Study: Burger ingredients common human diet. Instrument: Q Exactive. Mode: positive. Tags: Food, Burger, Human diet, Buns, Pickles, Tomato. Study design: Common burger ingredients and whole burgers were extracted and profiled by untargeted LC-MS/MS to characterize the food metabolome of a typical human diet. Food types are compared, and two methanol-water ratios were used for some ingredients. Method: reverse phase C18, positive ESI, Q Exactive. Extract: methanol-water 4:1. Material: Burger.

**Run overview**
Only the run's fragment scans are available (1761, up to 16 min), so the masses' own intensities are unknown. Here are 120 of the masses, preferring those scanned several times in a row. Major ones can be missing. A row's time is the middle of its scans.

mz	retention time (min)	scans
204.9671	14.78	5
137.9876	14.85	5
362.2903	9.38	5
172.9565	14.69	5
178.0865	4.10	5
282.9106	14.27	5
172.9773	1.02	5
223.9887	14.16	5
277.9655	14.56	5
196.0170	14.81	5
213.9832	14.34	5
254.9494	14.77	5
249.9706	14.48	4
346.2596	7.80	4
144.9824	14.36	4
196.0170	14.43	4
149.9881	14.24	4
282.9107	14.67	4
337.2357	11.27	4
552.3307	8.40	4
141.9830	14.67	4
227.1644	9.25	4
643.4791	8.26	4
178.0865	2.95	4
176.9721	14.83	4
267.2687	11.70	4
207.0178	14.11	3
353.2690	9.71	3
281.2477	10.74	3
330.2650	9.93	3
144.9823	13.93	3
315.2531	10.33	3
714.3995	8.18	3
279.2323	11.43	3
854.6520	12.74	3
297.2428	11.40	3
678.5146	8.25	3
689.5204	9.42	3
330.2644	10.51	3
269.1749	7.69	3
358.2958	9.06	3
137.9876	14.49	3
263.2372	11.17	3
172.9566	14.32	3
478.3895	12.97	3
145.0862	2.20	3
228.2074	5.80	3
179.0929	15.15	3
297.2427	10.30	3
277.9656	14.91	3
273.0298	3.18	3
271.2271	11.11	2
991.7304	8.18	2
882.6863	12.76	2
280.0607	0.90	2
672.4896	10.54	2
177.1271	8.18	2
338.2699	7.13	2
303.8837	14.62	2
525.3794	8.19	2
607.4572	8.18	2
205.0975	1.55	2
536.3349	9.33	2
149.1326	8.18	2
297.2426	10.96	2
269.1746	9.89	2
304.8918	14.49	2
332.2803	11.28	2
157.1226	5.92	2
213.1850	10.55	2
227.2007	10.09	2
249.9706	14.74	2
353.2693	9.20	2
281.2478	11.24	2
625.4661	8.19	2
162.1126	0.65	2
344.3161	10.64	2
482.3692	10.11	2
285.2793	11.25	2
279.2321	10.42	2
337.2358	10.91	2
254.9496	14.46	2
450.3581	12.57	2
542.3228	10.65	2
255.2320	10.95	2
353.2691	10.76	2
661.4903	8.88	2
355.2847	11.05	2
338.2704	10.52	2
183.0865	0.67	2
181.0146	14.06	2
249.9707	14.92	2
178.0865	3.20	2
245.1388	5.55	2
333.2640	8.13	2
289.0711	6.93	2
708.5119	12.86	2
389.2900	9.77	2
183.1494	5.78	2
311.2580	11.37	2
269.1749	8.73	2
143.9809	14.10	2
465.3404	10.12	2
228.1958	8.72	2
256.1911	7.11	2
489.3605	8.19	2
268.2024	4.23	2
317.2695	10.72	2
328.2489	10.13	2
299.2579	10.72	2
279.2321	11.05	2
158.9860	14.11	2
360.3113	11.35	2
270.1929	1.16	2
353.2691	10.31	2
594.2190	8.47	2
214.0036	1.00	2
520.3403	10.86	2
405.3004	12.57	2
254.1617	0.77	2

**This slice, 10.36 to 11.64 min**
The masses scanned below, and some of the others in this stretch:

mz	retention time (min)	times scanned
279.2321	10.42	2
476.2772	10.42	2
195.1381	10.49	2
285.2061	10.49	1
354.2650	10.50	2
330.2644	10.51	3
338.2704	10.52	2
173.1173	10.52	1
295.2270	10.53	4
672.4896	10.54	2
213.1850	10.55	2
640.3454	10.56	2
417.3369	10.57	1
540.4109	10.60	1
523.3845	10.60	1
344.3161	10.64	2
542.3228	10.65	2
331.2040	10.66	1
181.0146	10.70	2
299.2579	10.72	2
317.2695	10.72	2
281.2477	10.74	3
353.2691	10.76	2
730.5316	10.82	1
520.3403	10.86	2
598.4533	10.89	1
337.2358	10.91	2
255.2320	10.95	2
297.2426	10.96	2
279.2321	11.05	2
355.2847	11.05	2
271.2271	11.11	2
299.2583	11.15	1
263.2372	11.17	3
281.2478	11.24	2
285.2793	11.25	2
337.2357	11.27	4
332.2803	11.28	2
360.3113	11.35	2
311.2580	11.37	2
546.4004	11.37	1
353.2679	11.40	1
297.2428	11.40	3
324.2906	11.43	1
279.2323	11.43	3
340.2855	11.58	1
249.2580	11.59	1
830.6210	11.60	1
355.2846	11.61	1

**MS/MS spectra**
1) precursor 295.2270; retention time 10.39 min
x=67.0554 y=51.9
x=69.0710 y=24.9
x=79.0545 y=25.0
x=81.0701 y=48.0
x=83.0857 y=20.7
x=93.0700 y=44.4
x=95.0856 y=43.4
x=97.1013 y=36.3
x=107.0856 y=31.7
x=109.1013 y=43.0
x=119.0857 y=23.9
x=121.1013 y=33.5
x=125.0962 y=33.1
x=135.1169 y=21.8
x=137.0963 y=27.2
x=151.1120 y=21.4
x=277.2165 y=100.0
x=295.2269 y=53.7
Ion formula C18H31O3+; adduct and structure open.
Peak assignments:
m/z 79.0545 C6H7+
m/z 81.0701 C6H9+
m/z 83.0857 C6H11+
m/z 93.0700 C7H9+
m/z 95.0856 C7H11+
m/z 97.1013 C7H13+
m/z 107.0856 C8H11+
m/z 109.1013 C8H13+
m/z 119.0857 C9H11+
m/z 121.1013 C9H13+
m/z 125.0962 C8H13O+
m/z 135.1169 C10H15+
m/z 137.0963 C9H13O+
m/z 151.1120 C10H15O+
m/z 277.2165 C18H29O2+ (loss of H2O)
m/z 295.2269 C18H31O3+ precursor

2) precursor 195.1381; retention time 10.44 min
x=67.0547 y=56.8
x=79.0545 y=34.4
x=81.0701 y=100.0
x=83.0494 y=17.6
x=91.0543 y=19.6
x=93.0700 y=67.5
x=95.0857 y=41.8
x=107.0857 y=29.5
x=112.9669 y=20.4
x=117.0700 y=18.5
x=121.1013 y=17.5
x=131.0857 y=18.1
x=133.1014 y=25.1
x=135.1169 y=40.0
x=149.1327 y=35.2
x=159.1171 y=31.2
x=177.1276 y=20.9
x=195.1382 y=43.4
Ion formula C12H19O2+; adduct and structure open.
Peak assignments:
m/z 67.0547 C5H7+
m/z 79.0545 C6H7+
m/z 81.0701 C6H9+
m/z 83.0494 C5H7O+
m/z 91.0543 C7H7+
m/z 93.0700 C7H9+
m/z 95.0857 C7H11+
m/z 107.0857 C8H11+ (loss of C4H8O2)
m/z 117.0700 C9H9+
m/z 121.1013 C9H13+ (loss of C3H6O2)
m/z 131.0857 C10H11+
m/z 133.1014 C10H13+ (loss of C2H6O2)
m/z 135.1169 C10H15+ (loss of C2H4O2)
m/z 149.1327 C11H17+ (loss of CH2O2)
m/z 159.1171 C12H15+ (loss of 2 H2O)
m/z 177.1276 C12H17O+ (loss of H2O)
m/z 195.1382 C12H19O2+ precursor

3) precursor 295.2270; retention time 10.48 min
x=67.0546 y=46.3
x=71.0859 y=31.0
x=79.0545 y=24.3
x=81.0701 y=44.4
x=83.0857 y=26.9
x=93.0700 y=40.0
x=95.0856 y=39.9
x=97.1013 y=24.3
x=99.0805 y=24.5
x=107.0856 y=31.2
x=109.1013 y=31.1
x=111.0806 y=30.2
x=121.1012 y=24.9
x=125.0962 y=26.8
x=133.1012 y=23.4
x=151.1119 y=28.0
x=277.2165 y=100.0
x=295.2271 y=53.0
Ion formula C18H31O3+; adduct and structure open.
Peak assignments:
m/z 67.0546 C5H7+
m/z 71.0859 C5H11+
m/z 79.0545 C6H7+
m/z 81.0701 C6H9+
m/z 83.0857 C6H11+
m/z 93.0700 C7H9+
m/z 95.0856 C7H11+
m/z 97.1013 C7H13+
m/z 99.0805 C6H11O+
m/z 107.0856 C8H11+
m/z 109.1013 C8H13+
m/z 111.0806 C7H11O+
m/z 121.1012 C9H13+
m/z 125.0962 C8H13O+
m/z 133.1012 C10H13+
m/z 151.1119 C10H15O+
m/z 277.2165 C18H29O2+ (loss of H2O)
m/z 295.2271 C18H31O3+ precursor

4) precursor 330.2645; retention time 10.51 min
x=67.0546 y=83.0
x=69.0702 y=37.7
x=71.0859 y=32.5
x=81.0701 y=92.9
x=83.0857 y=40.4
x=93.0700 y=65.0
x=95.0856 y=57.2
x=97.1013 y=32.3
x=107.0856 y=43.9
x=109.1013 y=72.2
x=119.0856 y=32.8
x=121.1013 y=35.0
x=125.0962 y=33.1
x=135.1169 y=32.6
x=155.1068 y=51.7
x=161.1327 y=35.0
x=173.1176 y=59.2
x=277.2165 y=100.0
C18H36NO4+; most likely C18H32O4 as [M+NH4]+. No structure assigned.
Peak assignments:
m/z 67.0546 C5H7+
m/z 69.0702 C5H9+
m/z 71.0859 C5H11+
m/z 81.0701 C6H9+
m/z 83.0857 C6H11+
m/z 93.0700 C7H9+
m/z 95.0856 C7H11+
m/z 97.1013 C7H13+
m/z 107.0856 C8H11+
m/z 109.1013 C8H13+
m/z 119.0856 C9H11+
m/z 121.1013 C9H13+
m/z 125.0962 C8H13O+
m/z 135.1169 C10H15+
m/z 155.1068 C9H15O2+
m/z 161.1327 C12H17+
m/z 173.1176 C9H17O3+
m/z 277.2165 C18H29O2+ (loss of 2 H2O + NH3)

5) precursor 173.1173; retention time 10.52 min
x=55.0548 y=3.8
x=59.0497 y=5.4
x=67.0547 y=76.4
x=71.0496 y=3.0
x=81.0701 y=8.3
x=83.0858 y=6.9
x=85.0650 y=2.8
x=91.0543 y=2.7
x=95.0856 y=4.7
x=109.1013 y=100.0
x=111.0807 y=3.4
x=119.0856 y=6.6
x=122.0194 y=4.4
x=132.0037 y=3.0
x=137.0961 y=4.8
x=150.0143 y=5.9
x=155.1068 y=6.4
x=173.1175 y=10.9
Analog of FA 9:2; mass difference +18.0106, +H2O. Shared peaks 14, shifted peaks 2. Ion formula C9H17O3+. Likely change: water added: a hydrated form, or a less dehydrated ion of the same compound. The link is tentative.
Peak assignments:
m/z 55.0548 C4H7+
m/z 59.0497 C3H7O+
m/z 67.0547 C5H7+
m/z 71.0496 C4H7O+
m/z 81.0701 C6H9+ (loss of C3H8O3)
m/z 83.0858 C6H11+ (loss of C3H6O3)
m/z 85.0650 C5H9O+ (loss of C4H8O2)
m/z 91.0543 C7H7+
m/z 95.0856 C7H11+ (loss of C2H6O3)
m/z 109.1013 C8H13+ (loss of CH2O2 + H2O)
m/z 111.0807 C7H11O+ (loss of C2H6O2)
m/z 119.0856 C9H11+ (loss of 3 H2O)
m/z 137.0961 C9H13O+ (loss of 2 H2O)
m/z 155.1068 C9H15O2+ (loss of H2O)
m/z 173.1175 C9H17O3+ precursor

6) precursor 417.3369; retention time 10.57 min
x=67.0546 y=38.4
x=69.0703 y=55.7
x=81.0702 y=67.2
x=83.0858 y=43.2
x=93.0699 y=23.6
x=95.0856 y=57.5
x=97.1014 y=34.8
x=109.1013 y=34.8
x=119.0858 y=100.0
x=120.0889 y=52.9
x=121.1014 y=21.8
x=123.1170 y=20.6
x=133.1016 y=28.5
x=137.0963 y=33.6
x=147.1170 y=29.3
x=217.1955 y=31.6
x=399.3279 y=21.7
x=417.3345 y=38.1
Ion formula C27H45O3+; adduct and structure open.
Ranked candidates:
0.18 Calcitriol, C=C1C(=CC=C2CCCC3(C)C2CCC3C(C)CCCC(C)(C)O)CC(O)CC1O as [M+H]+
0.05 3-[(6Z,9Z,12Z)-octadeca-6,9,12-trienoyl]oxynonanoic acid, CCCCCC=CCC=CCC=CCCCCC(=O)OC(CCCCCC)CC(=O)O as [M+H-H2O]+
0.04 Secalciferol, C=C1CCC(O)CC1=CC=C1CCCC2(C)C1CCC2C(C)CCC(O)C(C)(C)O as [M+H]+
0.03 CCC=CCC=CCC=CCCCCCC(=O)OC(CCCC)CCCCCC(=O)O as [M+H-H2O]+
0.70 none of these
Peak assignments:
m/z 67.0546 C5H7+
m/z 69.0703 C5H9+
m/z 81.0702 C6H9+
m/z 83.0858 C6H11+
m/z 93.0699 C7H9+
m/z 95.0856 C7H11+
m/z 97.1014 C7H13+
m/z 109.1013 C8H13+
m/z 119.0858 C9H11+
m/z 121.1014 C9H13+
m/z 123.1170 C9H15+
m/z 133.1016 C10H13+
m/z 137.0963 C9H13O+
m/z 147.1170 C11H15+
m/z 217.1955 C16H25+
m/z 417.3345 C27H45O3+ precursor

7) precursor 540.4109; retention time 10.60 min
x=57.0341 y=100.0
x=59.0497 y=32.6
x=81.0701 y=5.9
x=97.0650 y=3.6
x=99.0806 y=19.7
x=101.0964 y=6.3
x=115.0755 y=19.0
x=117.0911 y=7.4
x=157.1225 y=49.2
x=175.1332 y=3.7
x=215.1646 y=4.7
C27H58NO9+; most likely C27H54O9 as [M+NH4]+. No structure assigned. Class: Organooxygen compounds.
Ranked candidates for C27H54O9 [M+NH4]+:
0.19 C=CCOCC(C)OCC(C)OCC(C)OCC(C)OCC(C)OCC(C)OCC(C)OCC(C)O (in silico)
0.03 C=CCOC(C)COC(C)COC(C)COC(C)COC(C)COC(C)COC(C)COC(C)CO (in silico)
0.78 none of these
Peak assignments:
m/z 57.0341 C3H5O+
m/z 59.0497 C3H7O+
m/z 81.0701 C6H9+
m/z 99.0806 C6H11O+
m/z 101.0964 C6H13O+
m/z 115.0755 C6H11O2+
m/z 117.0911 C6H13O2+
m/z 157.1225 C9H17O2+
m/z 215.1646 C12H23O3+

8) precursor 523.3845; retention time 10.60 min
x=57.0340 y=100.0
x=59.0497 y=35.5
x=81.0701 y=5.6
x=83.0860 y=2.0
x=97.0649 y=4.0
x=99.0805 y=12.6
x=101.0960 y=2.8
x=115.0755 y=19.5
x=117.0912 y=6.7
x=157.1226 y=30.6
Elutes with scan 7, and the two masses fit one molecule, C27H54O9, as [M+NH4]+ there and [M+H]+ here. So this ion is probably C27H55O9+.
Peak assignments:
m/z 57.0340 C3H5O+
m/z 59.0497 C3H7O+
m/z 81.0701 C6H9+
m/z 99.0805 C6H11O+
m/z 115.0755 C6H11O2+
m/z 117.0912 C6H13O2+
m/z 157.1226 C9H17O2+

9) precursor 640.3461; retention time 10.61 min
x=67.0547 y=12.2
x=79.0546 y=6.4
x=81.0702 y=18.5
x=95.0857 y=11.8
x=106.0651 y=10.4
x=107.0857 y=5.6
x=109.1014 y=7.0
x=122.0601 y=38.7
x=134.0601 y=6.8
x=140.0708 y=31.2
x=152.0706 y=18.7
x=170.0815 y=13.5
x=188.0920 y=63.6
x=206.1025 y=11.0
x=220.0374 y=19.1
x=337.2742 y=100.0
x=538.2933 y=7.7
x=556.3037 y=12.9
C29H55NO12P+; most likely C29H54NO12P as [M+H]+. No structure assigned.
Ranked candidates for C29H54NO12P [M+H]+:
0.39 CCCCCC=CCC=CCCCCCCCC(=O)OCC(O)COP(=O)(O)OCCNCC1(O)OCC(O)C(O)C1O
0.27 CCCCCC=CCC=CCCCCCCCC(=O)OC(CO)COP(=O)(O)OCCNCC1(O)OCC(O)C(O)C1O
0.06 Hexosyl LPE 18:2, CCCCCC=CCC=CCCCCCCCC(=O)OC(CO)COP(=O)(O)OCCNC1OC(CO)C(O)C(O)C1O
0.28 none of these
Peak assignments:
m/z 67.0547 C5H7+
m/z 79.0546 C6H7+
m/z 81.0702 C6H9+
m/z 95.0857 C7H11+
m/z 106.0651 C7H8N+
m/z 107.0857 C8H11+
m/z 109.1014 C8H13+
m/z 122.0601 C7H8NO+
m/z 134.0601 C8H8NO+
m/z 140.0708 C7H10NO2+
m/z 152.0706 C8H10NO2+
m/z 170.0815 C8H12NO3+
m/z 188.0920 C8H14NO4+
m/z 206.1025 C8H16NO5+
m/z 220.0374 C7H11NO5P+
m/z 337.2742 C21H37O3+
m/z 538.2933 C28H45NO7P+
m/z 556.3037 C28H47NO8P+

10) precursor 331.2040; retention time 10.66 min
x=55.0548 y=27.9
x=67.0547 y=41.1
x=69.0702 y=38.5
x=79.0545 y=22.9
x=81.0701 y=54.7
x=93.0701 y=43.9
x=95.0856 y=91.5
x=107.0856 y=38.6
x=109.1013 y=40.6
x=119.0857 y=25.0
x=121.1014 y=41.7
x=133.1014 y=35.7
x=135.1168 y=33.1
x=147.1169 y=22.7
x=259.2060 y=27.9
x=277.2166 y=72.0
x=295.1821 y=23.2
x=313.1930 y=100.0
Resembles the [M+H-H2O]+ spectrum of FA 18:1;O2 (m/z 297.2424); the precursor differs by +Cl -H. 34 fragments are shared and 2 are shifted. That gives C18H32ClO3+. The scaffold is a hypothesis.
Peak assignments:
m/z 55.0548 C4H7+
m/z 67.0547 C5H7+
m/z 69.0702 C5H9+
m/z 79.0545 C6H7+
m/z 81.0701 C6H9+
m/z 93.0701 C7H9+
m/z 95.0856 C7H11+
m/z 107.0856 C8H11+
m/z 109.1013 C8H13+
m/z 119.0857 C9H11+
m/z 121.1014 C9H13+
m/z 133.1014 C10H13+
m/z 135.1168 C10H15+
m/z 147.1169 C11H15+
m/z 295.1821 C18H28ClO+ (loss of 2 H2O)
m/z 313.1930 C18H30ClO2+ (loss of H2O)

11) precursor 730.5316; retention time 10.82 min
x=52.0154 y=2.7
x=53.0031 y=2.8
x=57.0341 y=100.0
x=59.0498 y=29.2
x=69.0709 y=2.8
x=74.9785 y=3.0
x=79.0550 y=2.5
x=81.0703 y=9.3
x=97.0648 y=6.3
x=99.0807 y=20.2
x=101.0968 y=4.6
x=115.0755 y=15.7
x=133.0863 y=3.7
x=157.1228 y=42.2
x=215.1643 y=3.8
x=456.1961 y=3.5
C36H76NO13+; most likely C36H72O13 as [M+NH4]+. No structure assigned.
Ranked candidates for C36H72O13 [M+NH4]+:
0.05 CC(O)COC(C)COC(C)COC(C)COC(C)COC(C)COC(C)COC(C)COC(C)COC(C)COC(C)COCC1CO1 (in silico)
0.04 CC(CO)OCC(C)OCC(C)OCC(C)OCC(C)OCC(C)OCC(C)OCC(C)OCC(C)OCC(C)OCC(C)OCC1CO1 (in silico)
0.03 C=CCOCC(C)OCC(C)OCC(C)OCC(C)OCC(C)OCC(C)OCC(C)OCC(C)OCC(C)OCCOCCOCCO (in silico)
0.88 none of these
Peak assignments:
m/z 57.0341 C3H5O+
m/z 59.0498 C3H7O+
m/z 81.0703 C6H9+
m/z 97.0648 C6H9O+
m/z 99.0807 C6H11O+
m/z 101.0968 C6H13O+
m/z 115.0755 C6H11O2+
m/z 157.1228 C9H17O2+

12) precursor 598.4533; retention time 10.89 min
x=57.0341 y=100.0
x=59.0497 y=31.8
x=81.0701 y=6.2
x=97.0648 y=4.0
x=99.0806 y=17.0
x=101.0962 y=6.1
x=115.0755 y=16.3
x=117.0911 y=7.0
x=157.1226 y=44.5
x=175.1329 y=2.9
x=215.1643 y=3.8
C30H64NO10+; most likely C30H60O10 as [M+NH4]+. No structure assigned.
Ranked candidates for C30H60O10 [M+NH4]+:
0.18 C=CCOCC(C)OCC(C)OCC(C)OCC(C)OCC(C)OCC(C)OCC(C)OCC(C)OCC(C)O (in silico)
0.05 C=CCOC(C)COC(C)COC(C)COC(C)COC(C)COC(C)COC(C)COC(C)COC(C)CO (in silico)
0.77 none of these
Peak assignments:
m/z 57.0341 C3H5O+
m/z 59.0497 C3H7O+
m/z 81.0701 C6H9+
m/z 97.0648 C6H9O+
m/z 99.0806 C6H11O+
m/z 101.0962 C6H13O+
m/z 115.0755 C6H11O2+
m/z 117.0911 C6H13O2+
m/z 157.1226 C9H17O2+

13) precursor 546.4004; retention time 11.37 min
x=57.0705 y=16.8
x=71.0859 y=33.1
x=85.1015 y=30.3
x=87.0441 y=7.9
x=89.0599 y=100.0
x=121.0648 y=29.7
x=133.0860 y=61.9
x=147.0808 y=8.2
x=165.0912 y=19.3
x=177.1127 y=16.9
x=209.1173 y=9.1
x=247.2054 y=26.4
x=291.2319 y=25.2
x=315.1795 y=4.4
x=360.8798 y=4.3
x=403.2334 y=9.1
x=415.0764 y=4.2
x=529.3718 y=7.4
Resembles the [M+NH4]+ spectrum of Nonoxynol-9 (CCCCCCCCCc1ccc(OCCOCCOCCOCCOCCOCCOCCOCCOCCO)cc1, m/z 634.4525); the precursor differs by -C4H8O2. (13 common, 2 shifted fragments) That gives C29H52O8 ([M+NH4]+). The link is tentative.
Peak assignments:
m/z 57.0705 C4H9+
m/z 71.0859 C5H11+
m/z 85.1015 C6H13+
m/z 87.0441 C4H7O2+
m/z 121.0648 C8H9O+
m/z 147.0808 C10H11O+
m/z 165.0912 C10H13O2+
m/z 209.1173 C12H17O3+
m/z 247.2054 C17H27O+
m/z 291.2319 C19H31O2+
m/z 403.2334 C20H35O8+

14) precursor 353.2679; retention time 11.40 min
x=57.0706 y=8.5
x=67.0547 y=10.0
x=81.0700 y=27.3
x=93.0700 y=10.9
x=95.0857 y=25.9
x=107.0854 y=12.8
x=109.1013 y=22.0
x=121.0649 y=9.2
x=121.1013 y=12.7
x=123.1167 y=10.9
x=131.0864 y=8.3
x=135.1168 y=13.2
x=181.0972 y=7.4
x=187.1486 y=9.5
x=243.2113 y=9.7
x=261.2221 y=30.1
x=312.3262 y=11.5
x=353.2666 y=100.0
[M+H]+ of C21H36O4. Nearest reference: MG 18:3; the fit is partial. Double-bond position and branching are not determined.
Peak assignments:
m/z 57.0706 C4H9+
m/z 67.0547 C5H7+
m/z 81.0700 C6H9+
m/z 93.0700 C7H9+
m/z 95.0857 C7H11+
m/z 107.0854 C8H11+
m/z 109.1013 C8H13+
m/z 121.1013 C9H13+
m/z 123.1167 C9H15+
m/z 131.0864 C10H11+
m/z 135.1168 C10H15+
m/z 261.2221 C18H29O+ (loss of C3H8O3)
m/z 353.2666 C21H37O4+ precursor

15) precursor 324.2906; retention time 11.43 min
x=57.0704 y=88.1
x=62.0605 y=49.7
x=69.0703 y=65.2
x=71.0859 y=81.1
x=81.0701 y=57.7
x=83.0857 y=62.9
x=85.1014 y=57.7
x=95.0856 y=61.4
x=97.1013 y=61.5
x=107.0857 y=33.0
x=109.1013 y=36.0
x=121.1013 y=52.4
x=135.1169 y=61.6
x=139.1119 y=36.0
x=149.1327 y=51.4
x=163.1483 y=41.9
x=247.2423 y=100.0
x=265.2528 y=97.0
NAE 18:2, C20H37NO2, [M+H]+; N-acylethanolamine by its class-specific fragments.
Peak assignments:
m/z 57.0704 C4H9+
m/z 62.0605 C2H8NO+
m/z 69.0703 C5H9+
m/z 71.0859 C5H11+
m/z 81.0701 C6H9+
m/z 83.0857 C6H11+
m/z 85.1014 C6H13+
m/z 95.0856 C7H11+
m/z 97.1013 C7H13+
m/z 107.0857 C8H11+
m/z 109.1013 C8H13+
m/z 121.1013 C9H13+
m/z 135.1169 C10H15+
m/z 139.1119 C9H15O+
m/z 149.1327 C11H17+
m/z 163.1483 C12H19+
m/z 247.2423 C18H31+ (loss of C2H7NO2)
m/z 265.2528 C18H33O+ (loss of C2H5NO)

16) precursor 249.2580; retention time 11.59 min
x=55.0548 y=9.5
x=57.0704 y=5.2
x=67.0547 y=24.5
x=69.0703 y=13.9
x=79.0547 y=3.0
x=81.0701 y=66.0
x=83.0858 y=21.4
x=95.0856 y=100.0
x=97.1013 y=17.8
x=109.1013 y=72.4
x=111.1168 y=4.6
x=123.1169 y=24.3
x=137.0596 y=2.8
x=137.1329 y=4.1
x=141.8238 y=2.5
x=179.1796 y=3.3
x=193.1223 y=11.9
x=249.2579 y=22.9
Ion formula C18H33+; adduct and structure open.
Peak assignments:
m/z 55.0548 C4H7+
m/z 57.0704 C4H9+
m/z 67.0547 C5H7+
m/z 69.0703 C5H9+
m/z 81.0701 C6H9+
m/z 83.0858 C6H11+
m/z 95.0856 C7H11+
m/z 97.1013 C7H13+
m/z 109.1013 C8H13+
m/z 111.1168 C8H15+
m/z 123.1169 C9H15+
m/z 137.1329 C10H17+
m/z 249.2579 C18H33+ precursor

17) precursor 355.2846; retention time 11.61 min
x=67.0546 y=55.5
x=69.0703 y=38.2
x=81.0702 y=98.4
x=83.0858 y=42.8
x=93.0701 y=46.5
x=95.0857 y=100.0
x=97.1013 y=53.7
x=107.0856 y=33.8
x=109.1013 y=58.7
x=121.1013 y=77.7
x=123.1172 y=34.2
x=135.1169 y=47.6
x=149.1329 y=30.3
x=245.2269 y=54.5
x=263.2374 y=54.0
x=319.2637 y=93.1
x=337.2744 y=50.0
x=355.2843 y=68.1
Ion formula C21H39O4+; adduct and structure open.
Ranked candidates for C21H40O5 [M+H-H2O]+:
0.11 11-hydroxyhenicosanedioic acid, O=C(O)CCCCCCCCCC(O)CCCCCCCCCC(=O)O
0.89 none of these
Peak assignments:
m/z 67.0546 C5H7+
m/z 69.0703 C5H9+
m/z 81.0702 C6H9+
m/z 83.0858 C6H11+
m/z 93.0701 C7H9+
m/z 95.0857 C7H11+
m/z 97.1013 C7H13+
m/z 107.0856 C8H11+
m/z 109.1013 C8H13+
m/z 121.1013 C9H13+
m/z 123.1172 C9H15+
m/z 135.1169 C10H15+
m/z 149.1329 C11H17+
m/z 245.2269 C18H29+
m/z 263.2374 C18H31O+ (loss of C3H8O3)
m/z 319.2637 C21H35O2+ (loss of 2 H2O)
m/z 337.2744 C21H37O3+ (loss of H2O)
m/z 355.2843 C21H39O4+ precursor

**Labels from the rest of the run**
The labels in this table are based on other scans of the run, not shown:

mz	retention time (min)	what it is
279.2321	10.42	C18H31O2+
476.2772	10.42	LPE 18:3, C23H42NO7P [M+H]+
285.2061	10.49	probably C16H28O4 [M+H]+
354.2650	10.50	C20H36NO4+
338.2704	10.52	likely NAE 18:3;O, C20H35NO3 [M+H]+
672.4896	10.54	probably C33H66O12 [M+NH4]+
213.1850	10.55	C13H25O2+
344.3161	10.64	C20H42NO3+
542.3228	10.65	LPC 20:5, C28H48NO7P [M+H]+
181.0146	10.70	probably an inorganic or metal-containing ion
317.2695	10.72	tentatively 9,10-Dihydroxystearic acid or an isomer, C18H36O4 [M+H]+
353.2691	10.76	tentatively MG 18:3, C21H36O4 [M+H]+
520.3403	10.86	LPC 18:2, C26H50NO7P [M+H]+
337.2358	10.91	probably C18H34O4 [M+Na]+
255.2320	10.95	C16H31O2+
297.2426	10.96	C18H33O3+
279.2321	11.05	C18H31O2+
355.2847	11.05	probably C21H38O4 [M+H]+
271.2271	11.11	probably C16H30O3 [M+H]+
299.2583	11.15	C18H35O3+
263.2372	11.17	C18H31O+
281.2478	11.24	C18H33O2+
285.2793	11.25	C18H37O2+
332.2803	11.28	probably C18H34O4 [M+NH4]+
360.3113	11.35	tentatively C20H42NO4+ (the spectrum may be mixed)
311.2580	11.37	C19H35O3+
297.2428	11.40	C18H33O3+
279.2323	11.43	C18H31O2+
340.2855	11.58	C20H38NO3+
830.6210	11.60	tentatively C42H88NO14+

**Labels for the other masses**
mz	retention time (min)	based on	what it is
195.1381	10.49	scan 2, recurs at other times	C12H19O2+ (perhaps background, or a peak's tail)
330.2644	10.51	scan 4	probably C18H32O4 [M+NH4]+
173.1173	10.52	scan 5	C9H17O3+
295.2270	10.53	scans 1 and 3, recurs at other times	C18H31O3+ (perhaps background, or a peak's tail)
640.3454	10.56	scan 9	probably C29H54NO12P [M+H]+
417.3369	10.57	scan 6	C27H45O3+
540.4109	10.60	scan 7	probably C27H54O9 [M+NH4]+
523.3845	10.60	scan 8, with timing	probably [M+H]+ of the molecule that gives 540.4109 (C27H54O9)
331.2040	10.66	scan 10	C18H32ClO3+
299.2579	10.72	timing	probably [M+H-H2O]+ of the molecule that gives 317.2695 (tentatively 9,10-Dihydroxystearic acid or an isomer)
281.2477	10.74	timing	probably [M+H-2H2O]+ of the molecule that gives 317.2695 (tentatively 9,10-Dihydroxystearic acid or an isomer)
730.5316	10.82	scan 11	probably C36H72O13 [M+NH4]+
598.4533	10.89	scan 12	probably C30H60O10 [M+NH4]+
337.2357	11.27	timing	probably [M+Na]+ of the molecule that gives 332.2803 (C18H34O4)
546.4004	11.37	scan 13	probably C29H52O8 [M+NH4]+
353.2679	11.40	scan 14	tentatively MG 18:3 or an isomer, C21H36O4 [M+H]+
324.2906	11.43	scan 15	NAE 18:2, C20H37NO2 [M+H]+
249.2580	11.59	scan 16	C18H33+
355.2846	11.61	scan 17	C21H39O4+

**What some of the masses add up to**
- At 10.60 min, 2 masses probably come from one molecule, C27H54O9: 540.4109 [M+NH4]+ and 523.3845 [M+H]+.
- At 10.72 min, 3 masses probably come from one molecule, tentatively 9,10-Dihydroxystearic acid or an isomer (C18H36O4): 317.2695 [M+H]+, 299.2579 [M+H-H2O]+ and 281.2477 [M+H-2H2O]+.
- At 11.28 min, 2 masses probably come from one molecule, C18H34O4: 332.2803 [M+NH4]+ and 337.2357 [M+Na]+.